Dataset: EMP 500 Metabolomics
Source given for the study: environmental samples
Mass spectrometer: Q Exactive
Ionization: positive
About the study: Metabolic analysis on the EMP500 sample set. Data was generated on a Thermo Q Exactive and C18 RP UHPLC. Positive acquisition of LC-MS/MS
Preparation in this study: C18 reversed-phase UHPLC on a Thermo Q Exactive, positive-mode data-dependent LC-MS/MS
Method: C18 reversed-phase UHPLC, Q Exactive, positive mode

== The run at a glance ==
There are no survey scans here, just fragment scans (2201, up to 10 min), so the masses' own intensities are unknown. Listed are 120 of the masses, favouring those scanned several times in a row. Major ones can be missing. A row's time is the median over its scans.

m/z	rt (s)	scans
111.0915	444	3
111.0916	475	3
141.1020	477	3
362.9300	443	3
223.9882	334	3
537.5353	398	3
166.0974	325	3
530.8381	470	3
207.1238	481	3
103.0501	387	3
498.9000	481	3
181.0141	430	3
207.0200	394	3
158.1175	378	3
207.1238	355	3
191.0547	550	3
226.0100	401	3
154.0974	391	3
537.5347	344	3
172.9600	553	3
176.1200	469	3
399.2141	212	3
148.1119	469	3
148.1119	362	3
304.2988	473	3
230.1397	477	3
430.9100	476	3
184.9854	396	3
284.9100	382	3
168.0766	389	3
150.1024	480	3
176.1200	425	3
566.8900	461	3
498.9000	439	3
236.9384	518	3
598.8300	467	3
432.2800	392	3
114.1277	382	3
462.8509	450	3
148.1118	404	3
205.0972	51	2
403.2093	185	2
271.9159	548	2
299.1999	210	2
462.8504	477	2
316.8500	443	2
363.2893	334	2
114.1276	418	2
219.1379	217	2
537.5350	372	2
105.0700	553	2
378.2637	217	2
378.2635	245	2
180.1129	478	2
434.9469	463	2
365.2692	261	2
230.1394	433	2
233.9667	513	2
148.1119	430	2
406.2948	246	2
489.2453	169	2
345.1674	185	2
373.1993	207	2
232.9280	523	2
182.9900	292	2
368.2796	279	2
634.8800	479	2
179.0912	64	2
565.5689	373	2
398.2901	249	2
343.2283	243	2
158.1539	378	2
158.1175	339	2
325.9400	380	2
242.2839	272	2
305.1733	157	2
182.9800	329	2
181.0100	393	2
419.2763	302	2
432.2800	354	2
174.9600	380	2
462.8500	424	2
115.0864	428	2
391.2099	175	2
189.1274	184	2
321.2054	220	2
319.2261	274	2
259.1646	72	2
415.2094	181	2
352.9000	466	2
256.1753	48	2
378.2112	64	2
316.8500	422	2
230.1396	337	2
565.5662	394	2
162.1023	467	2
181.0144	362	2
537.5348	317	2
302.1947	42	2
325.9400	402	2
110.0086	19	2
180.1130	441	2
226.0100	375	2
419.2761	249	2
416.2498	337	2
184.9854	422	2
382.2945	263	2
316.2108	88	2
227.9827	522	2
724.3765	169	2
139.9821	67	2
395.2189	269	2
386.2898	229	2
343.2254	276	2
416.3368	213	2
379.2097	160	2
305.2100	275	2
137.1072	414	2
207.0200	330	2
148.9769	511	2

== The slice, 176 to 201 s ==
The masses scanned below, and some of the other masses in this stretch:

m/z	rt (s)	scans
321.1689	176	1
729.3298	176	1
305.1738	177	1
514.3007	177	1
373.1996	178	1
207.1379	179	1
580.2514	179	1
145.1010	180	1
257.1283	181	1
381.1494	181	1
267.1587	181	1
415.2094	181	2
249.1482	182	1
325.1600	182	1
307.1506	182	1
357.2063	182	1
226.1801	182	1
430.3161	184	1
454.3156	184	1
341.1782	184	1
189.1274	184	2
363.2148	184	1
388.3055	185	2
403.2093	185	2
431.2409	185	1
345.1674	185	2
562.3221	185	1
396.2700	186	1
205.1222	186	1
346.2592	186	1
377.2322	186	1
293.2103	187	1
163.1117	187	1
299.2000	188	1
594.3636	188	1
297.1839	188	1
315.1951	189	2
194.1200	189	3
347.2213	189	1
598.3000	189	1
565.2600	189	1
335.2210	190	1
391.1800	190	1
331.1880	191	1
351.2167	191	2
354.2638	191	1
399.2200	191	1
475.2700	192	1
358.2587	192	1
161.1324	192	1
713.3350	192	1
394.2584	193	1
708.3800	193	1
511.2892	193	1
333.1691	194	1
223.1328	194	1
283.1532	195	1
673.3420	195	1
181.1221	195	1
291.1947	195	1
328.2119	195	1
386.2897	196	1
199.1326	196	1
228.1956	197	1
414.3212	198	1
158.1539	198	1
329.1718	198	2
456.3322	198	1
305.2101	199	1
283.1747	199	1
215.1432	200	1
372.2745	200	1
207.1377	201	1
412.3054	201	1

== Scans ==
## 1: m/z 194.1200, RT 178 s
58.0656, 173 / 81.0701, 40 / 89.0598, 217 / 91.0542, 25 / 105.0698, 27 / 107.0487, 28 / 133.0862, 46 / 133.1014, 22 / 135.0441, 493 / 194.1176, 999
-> Ion C11H16NO2+, likely [M+H]+ of C11H15NO2; structure open. Estimated probability 0.80.
Possible structures for C11H15NO2 [M+H]+ (probability): 0.20 Butyl 4-aminobenzoate, CCCCOC(=O)c1ccc(N)cc1; 0.04 pentyl pyridine-4-carboxylate, CCCCCOC(=O)c1ccncc1; 0.76 none of these
Fragment ions: 194.1176 = precursor; 135.0441 = C8H7O2+; 133.1014 = C10H13+; 107.0487 = C7H7O+; 105.0698 = C8H9+; 91.0542 = C7H7+; 81.0701 = C6H9+; 58.0656 = C3H8N+

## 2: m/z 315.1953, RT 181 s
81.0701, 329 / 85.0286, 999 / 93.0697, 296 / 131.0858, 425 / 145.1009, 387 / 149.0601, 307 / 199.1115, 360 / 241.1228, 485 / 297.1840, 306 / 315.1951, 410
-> Ion formula C20H27O3+; adduct and structure open. Estimated probability 0.99.
Fragment ions: 315.1951 = precursor; 297.1840 = C20H25O2+; 241.1228 = C16H17O2+; 199.1115 = C14H15O+; 149.0601 = C9H9O2+; 145.1009 = C11H13+; 131.0858 = C10H11+; 93.0697 = C7H9+; 85.0286 = C4H5O2+; 81.0701 = C6H9+

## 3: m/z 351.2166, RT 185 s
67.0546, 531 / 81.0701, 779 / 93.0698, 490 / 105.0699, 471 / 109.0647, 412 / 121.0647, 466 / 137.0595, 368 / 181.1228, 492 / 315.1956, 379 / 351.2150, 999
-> Ion formula C20H31O5+; adduct and structure open. Estimated probability 1.00.
Fragment ions: 351.2150 = precursor; 315.1956 = C20H27O3+; 181.1228 = C11H17O2+; 137.0595 = C8H9O2+; 121.0647 = C8H9O+; 109.0647 = C7H9O+; 105.0699 = C8H9+; 93.0698 = C7H9+; 81.0701 = C6H9+; 67.0546 = C5H7+

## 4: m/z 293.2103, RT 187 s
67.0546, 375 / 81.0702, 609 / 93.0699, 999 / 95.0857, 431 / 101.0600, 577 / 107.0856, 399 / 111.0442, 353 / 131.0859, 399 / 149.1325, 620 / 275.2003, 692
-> Ion formula C18H29O3+; adduct and structure open. Estimated probability 1.00. Likely class: Fatty Acyls.
Fragment ions: 275.2003 = C18H27O2+; 149.1325 = C11H17+; 131.0859 = C10H11+; 111.0442 = C6H7O2+; 107.0856 = C8H11+; 101.0600 = C5H9O2+; 95.0857 = C7H11+; 93.0699 = C7H9+; 81.0702 = C6H9+; 67.0546 = C5H7+

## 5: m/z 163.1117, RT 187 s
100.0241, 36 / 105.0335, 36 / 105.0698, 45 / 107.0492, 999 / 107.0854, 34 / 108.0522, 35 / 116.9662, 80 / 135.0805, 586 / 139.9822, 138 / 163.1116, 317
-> Ion formula C11H15O+; adduct and structure open. Estimated probability 1.00.
Possible structures for C11H16O2 [M+H-H2O]+ (probability): 0.18 1-(4-ethoxyphenyl)propan-1-ol, CCOc1ccc(C(O)CC)cc1; 0.82 none of these
Fragment ions: 163.1116 = precursor; 135.0805 = C9H11O+; 107.0492 = C7H7O+; 105.0698 = C8H9+

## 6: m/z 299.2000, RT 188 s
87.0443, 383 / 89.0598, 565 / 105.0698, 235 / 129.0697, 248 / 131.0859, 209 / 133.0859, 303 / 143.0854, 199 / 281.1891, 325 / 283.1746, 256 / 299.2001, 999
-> Ion formula C20H27O2+; adduct and structure open. Estimated probability 1.00.
Fragment ions: 299.2001 = precursor; 281.1891 = C20H25O+; 143.0854 = C11H11+; 131.0859 = C10H11+; 129.0697 = C10H9+; 105.0698 = C8H9+; 87.0443 = C4H7O2+

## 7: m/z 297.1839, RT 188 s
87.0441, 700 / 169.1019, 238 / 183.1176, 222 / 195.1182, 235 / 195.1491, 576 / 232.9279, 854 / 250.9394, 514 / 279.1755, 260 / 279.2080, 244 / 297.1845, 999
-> Ion formula probably C20H25O2+.

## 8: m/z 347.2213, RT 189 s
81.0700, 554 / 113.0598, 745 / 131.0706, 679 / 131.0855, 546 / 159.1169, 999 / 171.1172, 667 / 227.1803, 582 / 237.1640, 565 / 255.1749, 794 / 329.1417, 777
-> Ion formula C21H31O4+; adduct and structure open. Estimated probability 1.00.
Fragment ions: 255.1749 = C18H23O+; 237.1640 = C18H21+; 227.1803 = C17H23+; 171.1172 = C13H15+; 159.1169 = C12H15+; 131.0855 = C10H11+; 131.0706 = C6H11O3+; 113.0598 = C6H9O2+; 81.0700 = C6H9+

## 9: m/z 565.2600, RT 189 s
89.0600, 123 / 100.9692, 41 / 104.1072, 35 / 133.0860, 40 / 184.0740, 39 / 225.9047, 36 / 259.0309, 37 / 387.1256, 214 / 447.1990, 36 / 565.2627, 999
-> Low-mass fragments fit 133.0860 C6H13O3+, 104.1072 C5H14NO+, 89.0600 C4H9O2+. Often a marker: 133.0860 (polyethylene glycol unit), 104.1072 (choline), 89.0600 (polyethylene glycol unit); isomers are possible. No formula scored well. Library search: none.

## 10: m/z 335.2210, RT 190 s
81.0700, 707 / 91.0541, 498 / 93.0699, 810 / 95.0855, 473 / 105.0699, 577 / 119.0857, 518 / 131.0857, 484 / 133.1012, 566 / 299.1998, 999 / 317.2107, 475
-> Ion formula C20H31O4+; adduct and structure open. Estimated probability 1.00.
Fragment ions: 317.2107 = C20H29O3+; 299.1998 = C20H27O2+; 133.1012 = C10H13+; 131.0857 = C10H11+; 119.0857 = C9H11+; 105.0699 = C8H9+; 95.0855 = C7H11+; 93.0699 = C7H9+; 91.0541 = C7H7+; 81.0700 = C6H9+

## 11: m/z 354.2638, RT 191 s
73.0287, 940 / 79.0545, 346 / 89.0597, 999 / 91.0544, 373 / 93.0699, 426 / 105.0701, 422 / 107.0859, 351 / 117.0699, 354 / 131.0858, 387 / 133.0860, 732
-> Ion formula C20H36NO4+; adduct and structure open. Estimated probability 1.00.
Fragment ions: 131.0858 = C10H11+; 117.0699 = C9H9+; 107.0859 = C8H11+; 105.0701 = C8H9+; 93.0699 = C7H9+; 91.0544 = C7H7+; 79.0545 = C6H7+; 73.0287 = C3H5O2+

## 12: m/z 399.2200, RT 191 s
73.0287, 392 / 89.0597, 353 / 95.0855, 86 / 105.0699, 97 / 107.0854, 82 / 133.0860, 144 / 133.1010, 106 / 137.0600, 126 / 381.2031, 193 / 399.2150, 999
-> Low-mass fragments fit 133.1010 C10H13+, 133.0860 C6H13O3+, 107.0854 C8H11+, 105.0699 C8H9+, 95.0855 C7H11+, 89.0597 C4H9O2+, 73.0287 C3H5O2+. Often a marker: 133.0860 (polyethylene glycol unit), 89.0597 (polyethylene glycol unit); isomers are possible. No formula scored well. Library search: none.

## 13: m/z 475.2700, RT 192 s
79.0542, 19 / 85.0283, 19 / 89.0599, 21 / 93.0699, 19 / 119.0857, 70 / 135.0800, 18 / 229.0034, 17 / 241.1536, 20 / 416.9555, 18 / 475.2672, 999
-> Ion formula probably C27H39O7+. This scan alone may not settle the call. Estimated probability 0.84.
Fragment ions: 475.2672 = precursor; 135.0800 = C9H11O+; 119.0857 = C9H11+; 93.0699 = C7H9+; 85.0283 = C4H5O2+; 79.0542 = C6H7+

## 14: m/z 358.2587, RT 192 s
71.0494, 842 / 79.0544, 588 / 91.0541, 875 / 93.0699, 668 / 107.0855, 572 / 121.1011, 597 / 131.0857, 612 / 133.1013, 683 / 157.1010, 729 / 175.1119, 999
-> Ion C19H36NO5+, likely [M+NH4]+ of C19H32O5; structure open. Estimated probability 0.98.
Fragment ions: 175.1119 = C12H15O+; 157.1010 = C12H13+; 133.1013 = C10H13+; 131.0857 = C10H11+; 121.1011 = C9H13+; 107.0855 = C8H11+; 93.0699 = C7H9+; 91.0541 = C7H7+; 79.0544 = C6H7+; 71.0494 = C4H7O+

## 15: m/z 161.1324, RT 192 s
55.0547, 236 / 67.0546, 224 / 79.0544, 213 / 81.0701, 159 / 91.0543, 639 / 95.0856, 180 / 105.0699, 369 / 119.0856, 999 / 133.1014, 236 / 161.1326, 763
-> Ion formula C12H17+; adduct and structure open. Estimated probability 0.99.
Fragment ions: 161.1326 = precursor; 133.1014 = C10H13+; 119.0856 = C9H11+; 105.0699 = C8H9+; 95.0856 = C7H11+; 91.0543 = C7H7+; 81.0701 = C6H9+; 79.0544 = C6H7+; 67.0546 = C5H7+; 55.0547 = C4H7+

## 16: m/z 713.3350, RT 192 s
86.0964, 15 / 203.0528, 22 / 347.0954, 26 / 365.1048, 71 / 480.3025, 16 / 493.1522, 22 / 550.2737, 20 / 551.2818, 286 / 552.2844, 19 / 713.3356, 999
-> Ion C33H54NaO15+, likely [M+Na]+ of C33H54O15; structure open. Estimated probability 0.93.
Fragment ions: 713.3356 = precursor; 551.2818 = C27H44NaO10+; 493.1522 = C18H30NaO14+; 365.1048 = C12H22NaO11+; 347.0954 = C12H20NaO10+; 203.0528 = C6H12NaO6+

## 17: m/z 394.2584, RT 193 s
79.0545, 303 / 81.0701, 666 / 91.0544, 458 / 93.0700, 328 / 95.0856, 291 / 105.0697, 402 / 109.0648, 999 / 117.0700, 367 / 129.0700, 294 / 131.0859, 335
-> Ion C22H36NO5+, likely [M+NH4]+ of C22H32O5; structure open. Estimated probability 0.89.
Fragment ions: 131.0859 = C10H11+; 129.0700 = C10H9+; 117.0700 = C9H9+; 109.0648 = C7H9O+; 105.0697 = C8H9+; 95.0856 = C7H11+; 93.0700 = C7H9+; 91.0544 = C7H7+; 81.0701 = C6H9+; 79.0545 = C6H7+

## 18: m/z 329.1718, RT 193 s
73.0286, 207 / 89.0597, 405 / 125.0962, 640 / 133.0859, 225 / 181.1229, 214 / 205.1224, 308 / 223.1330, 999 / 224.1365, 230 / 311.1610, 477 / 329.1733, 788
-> Ion formula probably C18H26NaO4+. This scan alone may not settle the call. Estimated probability 0.80.
Fragment ions: 329.1733 = precursor; 311.1610 = C18H24NaO3+; 223.1330 = C13H19O3+; 205.1224 = C13H17O2+; 181.1229 = C11H17O2+; 125.0962 = C8H13O+; 73.0286 = C3H5O2+

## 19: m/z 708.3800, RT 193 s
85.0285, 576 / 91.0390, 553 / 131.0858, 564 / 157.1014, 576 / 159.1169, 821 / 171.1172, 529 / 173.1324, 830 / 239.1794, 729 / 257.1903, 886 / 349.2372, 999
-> Comes out with scan 16, and the two masses fit one molecule, C33H54O15, as [M+Na]+ there and [M+NH4]+ here. So this ion is probably C33H58NO15+.
Fragment ions: 349.2372 = C21H33O4+; 257.1903 = C18H25O+; 239.1794 = C18H23+; 173.1324 = C13H17+; 171.1172 = C13H15+; 159.1169 = C12H15+; 157.1014 = C12H13+; 131.0858 = C10H11+; 91.0390 = C3H7O3+; 85.0285 = C4H5O2+

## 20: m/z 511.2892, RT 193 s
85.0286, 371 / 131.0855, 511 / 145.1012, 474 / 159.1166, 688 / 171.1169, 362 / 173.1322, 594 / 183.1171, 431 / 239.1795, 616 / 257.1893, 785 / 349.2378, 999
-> A weak lead: MGMG 18:5, C27H42O9, [M+H]+. Estimated probability 0.67.
Fragment ions: 349.2378 = C21H33O4+; 257.1893 = C18H25O+; 239.1795 = C18H23+; 183.1171 = C14H15+; 173.1322 = C13H17+; 171.1169 = C13H15+; 159.1166 = C12H15+; 145.1012 = C11H13+; 131.0855 = C10H11+; 85.0286 = C4H5O2+

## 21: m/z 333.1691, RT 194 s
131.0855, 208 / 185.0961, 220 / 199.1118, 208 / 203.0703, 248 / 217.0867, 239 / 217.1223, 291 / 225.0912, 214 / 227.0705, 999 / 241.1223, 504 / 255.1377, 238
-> Ion formula C19H25O5+; adduct and structure open. Estimated probability 0.92.
Fragment ions: 255.1377 = C17H19O2+; 241.1223 = C16H17O2+; 217.1223 = C14H17O2+; 217.0867 = C13H13O3+; 203.0703 = C12H11O3+; 199.1118 = C14H15O+; 185.0961 = C13H13O+; 131.0855 = C10H11+

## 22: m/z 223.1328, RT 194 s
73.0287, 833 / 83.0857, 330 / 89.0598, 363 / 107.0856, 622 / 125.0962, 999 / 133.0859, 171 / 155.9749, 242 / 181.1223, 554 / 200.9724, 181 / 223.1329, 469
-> Ion formula C13H19O3+; adduct and structure open. Estimated probability 0.97.
Fragment ions: 223.1329 = precursor; 181.1223 = C11H17O2+; 125.0962 = C8H13O+; 107.0856 = C8H11+; 83.0857 = C6H11+; 73.0287 = C3H5O2+

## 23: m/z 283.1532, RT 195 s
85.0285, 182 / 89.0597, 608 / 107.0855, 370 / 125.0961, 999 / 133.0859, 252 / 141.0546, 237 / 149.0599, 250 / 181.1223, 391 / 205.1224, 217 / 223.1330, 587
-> Ion formula C15H23O5+; adduct and structure open. May be an in-source fragment. Estimated probability 1.00.
Fragment ions: 223.1330 = C13H19O3+; 205.1224 = C13H17O2+; 181.1223 = C11H17O2+; 149.0599 = C9H9O2+; 141.0546 = C7H9O3+; 133.0859 = C6H13O3+; 125.0961 = C8H13O+; 107.0855 = C8H11+; 89.0597 = C4H9O2+; 85.0285 = C4H5O2+

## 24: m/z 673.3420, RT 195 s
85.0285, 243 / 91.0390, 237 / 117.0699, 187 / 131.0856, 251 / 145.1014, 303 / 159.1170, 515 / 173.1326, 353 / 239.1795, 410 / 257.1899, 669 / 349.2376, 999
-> Ion formula C33H53O14+; adduct and structure open. Estimated probability 0.99.
Fragment ions: 349.2376 = C21H33O4+; 257.1899 = C18H25O+; 239.1795 = C18H23+; 173.1326 = C13H17+; 159.1170 = C12H15+; 145.1014 = C11H13+; 131.0856 = C10H11+; 117.0699 = C9H9+; 91.0390 = C3H7O3+; 85.0285 = C4H5O2+

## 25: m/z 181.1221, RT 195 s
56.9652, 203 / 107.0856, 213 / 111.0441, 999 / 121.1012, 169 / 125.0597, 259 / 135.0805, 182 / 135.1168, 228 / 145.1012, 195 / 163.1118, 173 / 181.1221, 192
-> Ion formula C11H17O2+; adduct and structure open. Estimated probability 1.00.
Fragment ions: 181.1221 = precursor; 163.1118 = C11H15O+; 145.1012 = C11H13+; 135.1168 = C10H15+; 135.0805 = C9H11O+; 125.0597 = C7H9O2+; 121.1012 = C9H13+; 111.0441 = C6H7O2+; 107.0856 = C8H11+

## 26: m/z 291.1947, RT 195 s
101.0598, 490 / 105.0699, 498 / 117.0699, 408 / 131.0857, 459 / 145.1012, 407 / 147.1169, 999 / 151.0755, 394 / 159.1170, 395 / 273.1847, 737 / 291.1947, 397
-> Ion formula C18H27O3+; adduct and structure open. Estimated probability 1.00.
Fragment ions: 291.1947 = precursor; 273.1847 = C18H25O2+; 159.1170 = C12H15+; 151.0755 = C9H11O2+; 147.1169 = C11H15+; 145.1012 = C11H13+; 131.0857 = C10H11+; 117.0699 = C9H9+; 105.0699 = C8H9+; 101.0598 = C5H9O2+

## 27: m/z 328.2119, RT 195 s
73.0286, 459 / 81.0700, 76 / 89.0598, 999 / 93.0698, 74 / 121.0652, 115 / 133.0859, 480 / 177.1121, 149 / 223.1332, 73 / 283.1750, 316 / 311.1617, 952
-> Ion C17H30NO5+, likely [M+NH4]+ of C17H26O5; structure open. Estimated probability 0.86.
Fragment ions: 223.1332 = C13H19O3+; 121.0652 = C8H9O+; 93.0698 = C7H9+; 81.0700 = C6H9+; 73.0286 = C3H5O2+

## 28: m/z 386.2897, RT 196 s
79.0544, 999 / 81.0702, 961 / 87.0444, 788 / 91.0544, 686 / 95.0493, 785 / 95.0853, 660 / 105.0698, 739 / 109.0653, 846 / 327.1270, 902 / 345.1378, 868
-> Ion formula probably C21H40NO5+. Estimated probability 0.86.
Possible structures for C21H36O5 [M+NH4]+ (probability): 0.10 Carboprost, CCCCCC(C)(O)C=CC1C(O)CC(O)C1CC=CCCCC(=O)O; 0.90 none of these
Fragment ions: 109.0653 = C7H9O+; 105.0698 = C8H9+; 95.0853 = C7H11+; 95.0493 = C6H7O+; 91.0544 = C7H7+; 87.0444 = C4H7O2+; 81.0702 = C6H9+; 79.0544 = C6H7+

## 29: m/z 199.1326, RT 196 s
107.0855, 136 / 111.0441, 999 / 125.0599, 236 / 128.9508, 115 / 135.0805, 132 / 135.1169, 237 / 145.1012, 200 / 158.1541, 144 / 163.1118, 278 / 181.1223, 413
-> Ion formula C11H19O3+; adduct and structure open. Estimated probability 1.00.
Fragment ions: 181.1223 = C11H17O2+; 163.1118 = C11H15O+; 145.1012 = C11H13+; 135.1169 = C10H15+; 135.0805 = C9H11O+; 125.0599 = C7H9O2+; 111.0441 = C6H7O2+; 107.0855 = C8H11+

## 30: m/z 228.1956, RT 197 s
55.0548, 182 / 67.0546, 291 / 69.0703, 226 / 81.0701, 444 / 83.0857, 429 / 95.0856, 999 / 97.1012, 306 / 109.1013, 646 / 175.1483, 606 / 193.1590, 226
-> Ion formula C13H26NO2+; adduct and structure open. Estimated probability 1.00. Likely class: Fatty Acyls.
Fragment ions: 193.1590 = C13H21O+; 175.1483 = C13H19+; 109.1013 = C8H13+; 97.1012 = C7H13+; 95.0856 = C7H11+; 83.0857 = C6H11+; 81.0701 = C6H9+; 69.0703 = C5H9+; 67.0546 = C5H7+; 55.0548 = C4H7+

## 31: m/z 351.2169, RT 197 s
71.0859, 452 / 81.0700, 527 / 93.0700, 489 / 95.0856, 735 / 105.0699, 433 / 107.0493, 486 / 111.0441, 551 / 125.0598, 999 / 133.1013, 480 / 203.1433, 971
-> Ion formula C20H31O5+; adduct and structure open. Estimated probability 1.00.
Fragment ions: 203.1433 = C14H19O+; 133.1013 = C10H13+; 125.0598 = C7H9O2+; 111.0441 = C6H7O2+; 107.0493 = C7H7O+; 105.0699 = C8H9+; 95.0856 = C7H11+; 93.0700 = C7H9+; 81.0700 = C6H9+; 71.0859 = C5H11+

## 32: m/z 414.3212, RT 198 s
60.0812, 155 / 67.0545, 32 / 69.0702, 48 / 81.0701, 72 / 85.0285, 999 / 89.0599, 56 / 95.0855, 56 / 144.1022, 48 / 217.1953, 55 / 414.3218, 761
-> Lipid: CAR 16:1;O (C23H43NO5, [M+H]+).
Fragment ions: 414.3218 = precursor; 217.1953 = C16H25+; 144.1022 = C7H14NO2+; 95.0855 = C7H11+; 85.0285 = C4H5O2+; 81.0701 = C6H9+; 69.0702 = C5H9+; 60.0812 = C3H10N+

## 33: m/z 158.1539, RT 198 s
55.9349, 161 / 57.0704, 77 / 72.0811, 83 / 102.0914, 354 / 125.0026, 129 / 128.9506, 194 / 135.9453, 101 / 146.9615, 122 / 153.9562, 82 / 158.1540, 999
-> Ion C9H20NO+, likely [M+H]+ of C9H19NO; structure open.

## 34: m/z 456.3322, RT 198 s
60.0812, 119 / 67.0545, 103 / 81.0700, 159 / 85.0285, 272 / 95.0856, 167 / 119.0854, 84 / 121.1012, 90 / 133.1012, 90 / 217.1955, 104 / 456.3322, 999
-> Fragments are those of a acylcarnitine. Mass fits CAR 18:2;O2, C25H45NO6, as [M+H]+.
Fragment ions: 456.3322 = precursor; 217.1955 = C16H25+; 133.1012 = C10H13+; 121.1012 = C9H13+; 119.0854 = C9H11+; 95.0856 = C7H11+; 85.0285 = C4H5O2+; 81.0700 = C6H9+; 67.0545 = C5H7+; 60.0812 = C3H10N+

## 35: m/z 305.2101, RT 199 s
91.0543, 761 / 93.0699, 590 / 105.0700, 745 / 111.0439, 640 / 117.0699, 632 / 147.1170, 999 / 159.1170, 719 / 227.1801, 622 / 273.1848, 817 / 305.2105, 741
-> Ion formula C19H29O3+; adduct and structure open. Estimated probability 1.00.
Fragment ions: 305.2105 = precursor; 273.1848 = C18H25O2+; 227.1801 = C17H23+; 159.1170 = C12H15+; 147.1170 = C11H15+; 117.0699 = C9H9+; 111.0439 = C6H7O2+; 105.0700 = C8H9+; 93.0699 = C7H9+; 91.0543 = C7H7+

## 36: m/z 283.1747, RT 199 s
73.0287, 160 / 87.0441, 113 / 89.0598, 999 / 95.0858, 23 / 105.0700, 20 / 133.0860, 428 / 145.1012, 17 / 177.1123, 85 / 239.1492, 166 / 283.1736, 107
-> Hexaethylene glycol, C12H26O7, [M+H]+, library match (level 2). SMILES OCCOCCOCCOCCOCCOCCO. Compound class: Organic oxygen compounds / Organooxygen compounds.
Fragment ions: 283.1736 = precursor; 239.1492 = C10H23O6+; 177.1123 = C8H17O4+; 133.0860 = C6H13O3+; 89.0598 = C4H9O2+; 87.0441 = C4H7O2+

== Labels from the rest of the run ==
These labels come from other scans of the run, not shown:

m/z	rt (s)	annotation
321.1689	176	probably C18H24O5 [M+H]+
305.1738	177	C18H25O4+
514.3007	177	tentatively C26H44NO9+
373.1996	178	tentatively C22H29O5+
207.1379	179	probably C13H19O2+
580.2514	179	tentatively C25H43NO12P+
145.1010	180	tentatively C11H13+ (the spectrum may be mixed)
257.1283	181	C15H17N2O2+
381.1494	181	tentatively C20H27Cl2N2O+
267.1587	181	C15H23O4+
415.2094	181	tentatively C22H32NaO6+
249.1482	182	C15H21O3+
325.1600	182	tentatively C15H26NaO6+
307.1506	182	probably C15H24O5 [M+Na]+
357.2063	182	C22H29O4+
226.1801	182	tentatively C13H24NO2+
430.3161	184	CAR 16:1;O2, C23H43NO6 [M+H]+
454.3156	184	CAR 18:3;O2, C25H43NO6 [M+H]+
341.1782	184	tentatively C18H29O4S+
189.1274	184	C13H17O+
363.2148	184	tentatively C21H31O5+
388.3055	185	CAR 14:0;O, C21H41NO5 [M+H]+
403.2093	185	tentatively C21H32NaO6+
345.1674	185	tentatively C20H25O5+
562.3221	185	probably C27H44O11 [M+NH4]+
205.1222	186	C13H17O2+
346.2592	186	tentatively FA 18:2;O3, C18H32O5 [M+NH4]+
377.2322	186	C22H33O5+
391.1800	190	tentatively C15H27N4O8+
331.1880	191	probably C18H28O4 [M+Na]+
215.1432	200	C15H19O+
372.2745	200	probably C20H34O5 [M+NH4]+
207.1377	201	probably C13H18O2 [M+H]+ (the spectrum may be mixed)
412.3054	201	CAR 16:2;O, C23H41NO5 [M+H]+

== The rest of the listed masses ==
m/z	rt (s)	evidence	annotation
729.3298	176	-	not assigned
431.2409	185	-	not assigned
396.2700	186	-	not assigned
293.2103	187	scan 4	C18H29O3+
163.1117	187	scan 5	C11H15O+
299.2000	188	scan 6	C20H27O2+
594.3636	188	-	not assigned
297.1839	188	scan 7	tentatively C20H25O2+
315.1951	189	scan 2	C20H27O3+
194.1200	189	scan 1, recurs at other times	probably C11H15NO2 [M+H]+ (perhaps background, or a peak's tail)
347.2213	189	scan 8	C21H31O4+
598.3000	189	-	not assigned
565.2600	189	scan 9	not assigned
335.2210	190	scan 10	C20H31O4+
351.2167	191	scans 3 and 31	C20H31O5+
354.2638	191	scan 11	C20H36NO4+
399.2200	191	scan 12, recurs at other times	not assigned (perhaps background, or a peak's tail)
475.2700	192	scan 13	tentatively C27H39O7+
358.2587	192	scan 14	probably C19H32O5 [M+NH4]+
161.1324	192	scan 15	C12H17+
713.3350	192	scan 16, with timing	probably [M+Na]+ of the molecule that gives 708.3800 (C33H54O15)
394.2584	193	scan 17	probably C22H32O5 [M+NH4]+
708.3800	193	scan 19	probably C33H54O15 [M+NH4]+
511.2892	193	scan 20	tentatively MGMG 18:5, C27H42O9 [M+H]+
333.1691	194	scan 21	C19H25O5+
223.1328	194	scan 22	C13H19O3+
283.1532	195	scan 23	C15H23O5+
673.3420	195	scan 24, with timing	probably [M+H-H2O]+ of the molecule that gives 708.3800 (C33H54O15)
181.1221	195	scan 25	C11H17O2+
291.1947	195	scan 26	C18H27O3+
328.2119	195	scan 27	probably C17H26O5 [M+NH4]+
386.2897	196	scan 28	tentatively C21H40NO5+
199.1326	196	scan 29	C11H19O3+
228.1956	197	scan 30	C13H26NO2+
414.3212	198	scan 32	CAR 16:1;O, C23H43NO5 [M+H]+
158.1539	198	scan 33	probably C9H19NO [M+H]+
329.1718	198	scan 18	tentatively C18H26NaO4+
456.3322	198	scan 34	CAR 18:2;O2, C25H45NO6 [M+H]+
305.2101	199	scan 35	C19H29O3+
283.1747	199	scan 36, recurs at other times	putatively Hexaethylene glycol, C12H26O7 [M+H]+, usually a lab contaminant (perhaps background, or a peak's tail)

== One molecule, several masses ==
- At 193 s, 3 masses probably come from one molecule, C33H54O15: 708.3800 [M+NH4]+, 713.3350 [M+Na]+ and 673.3420 [M+H-H2O]+.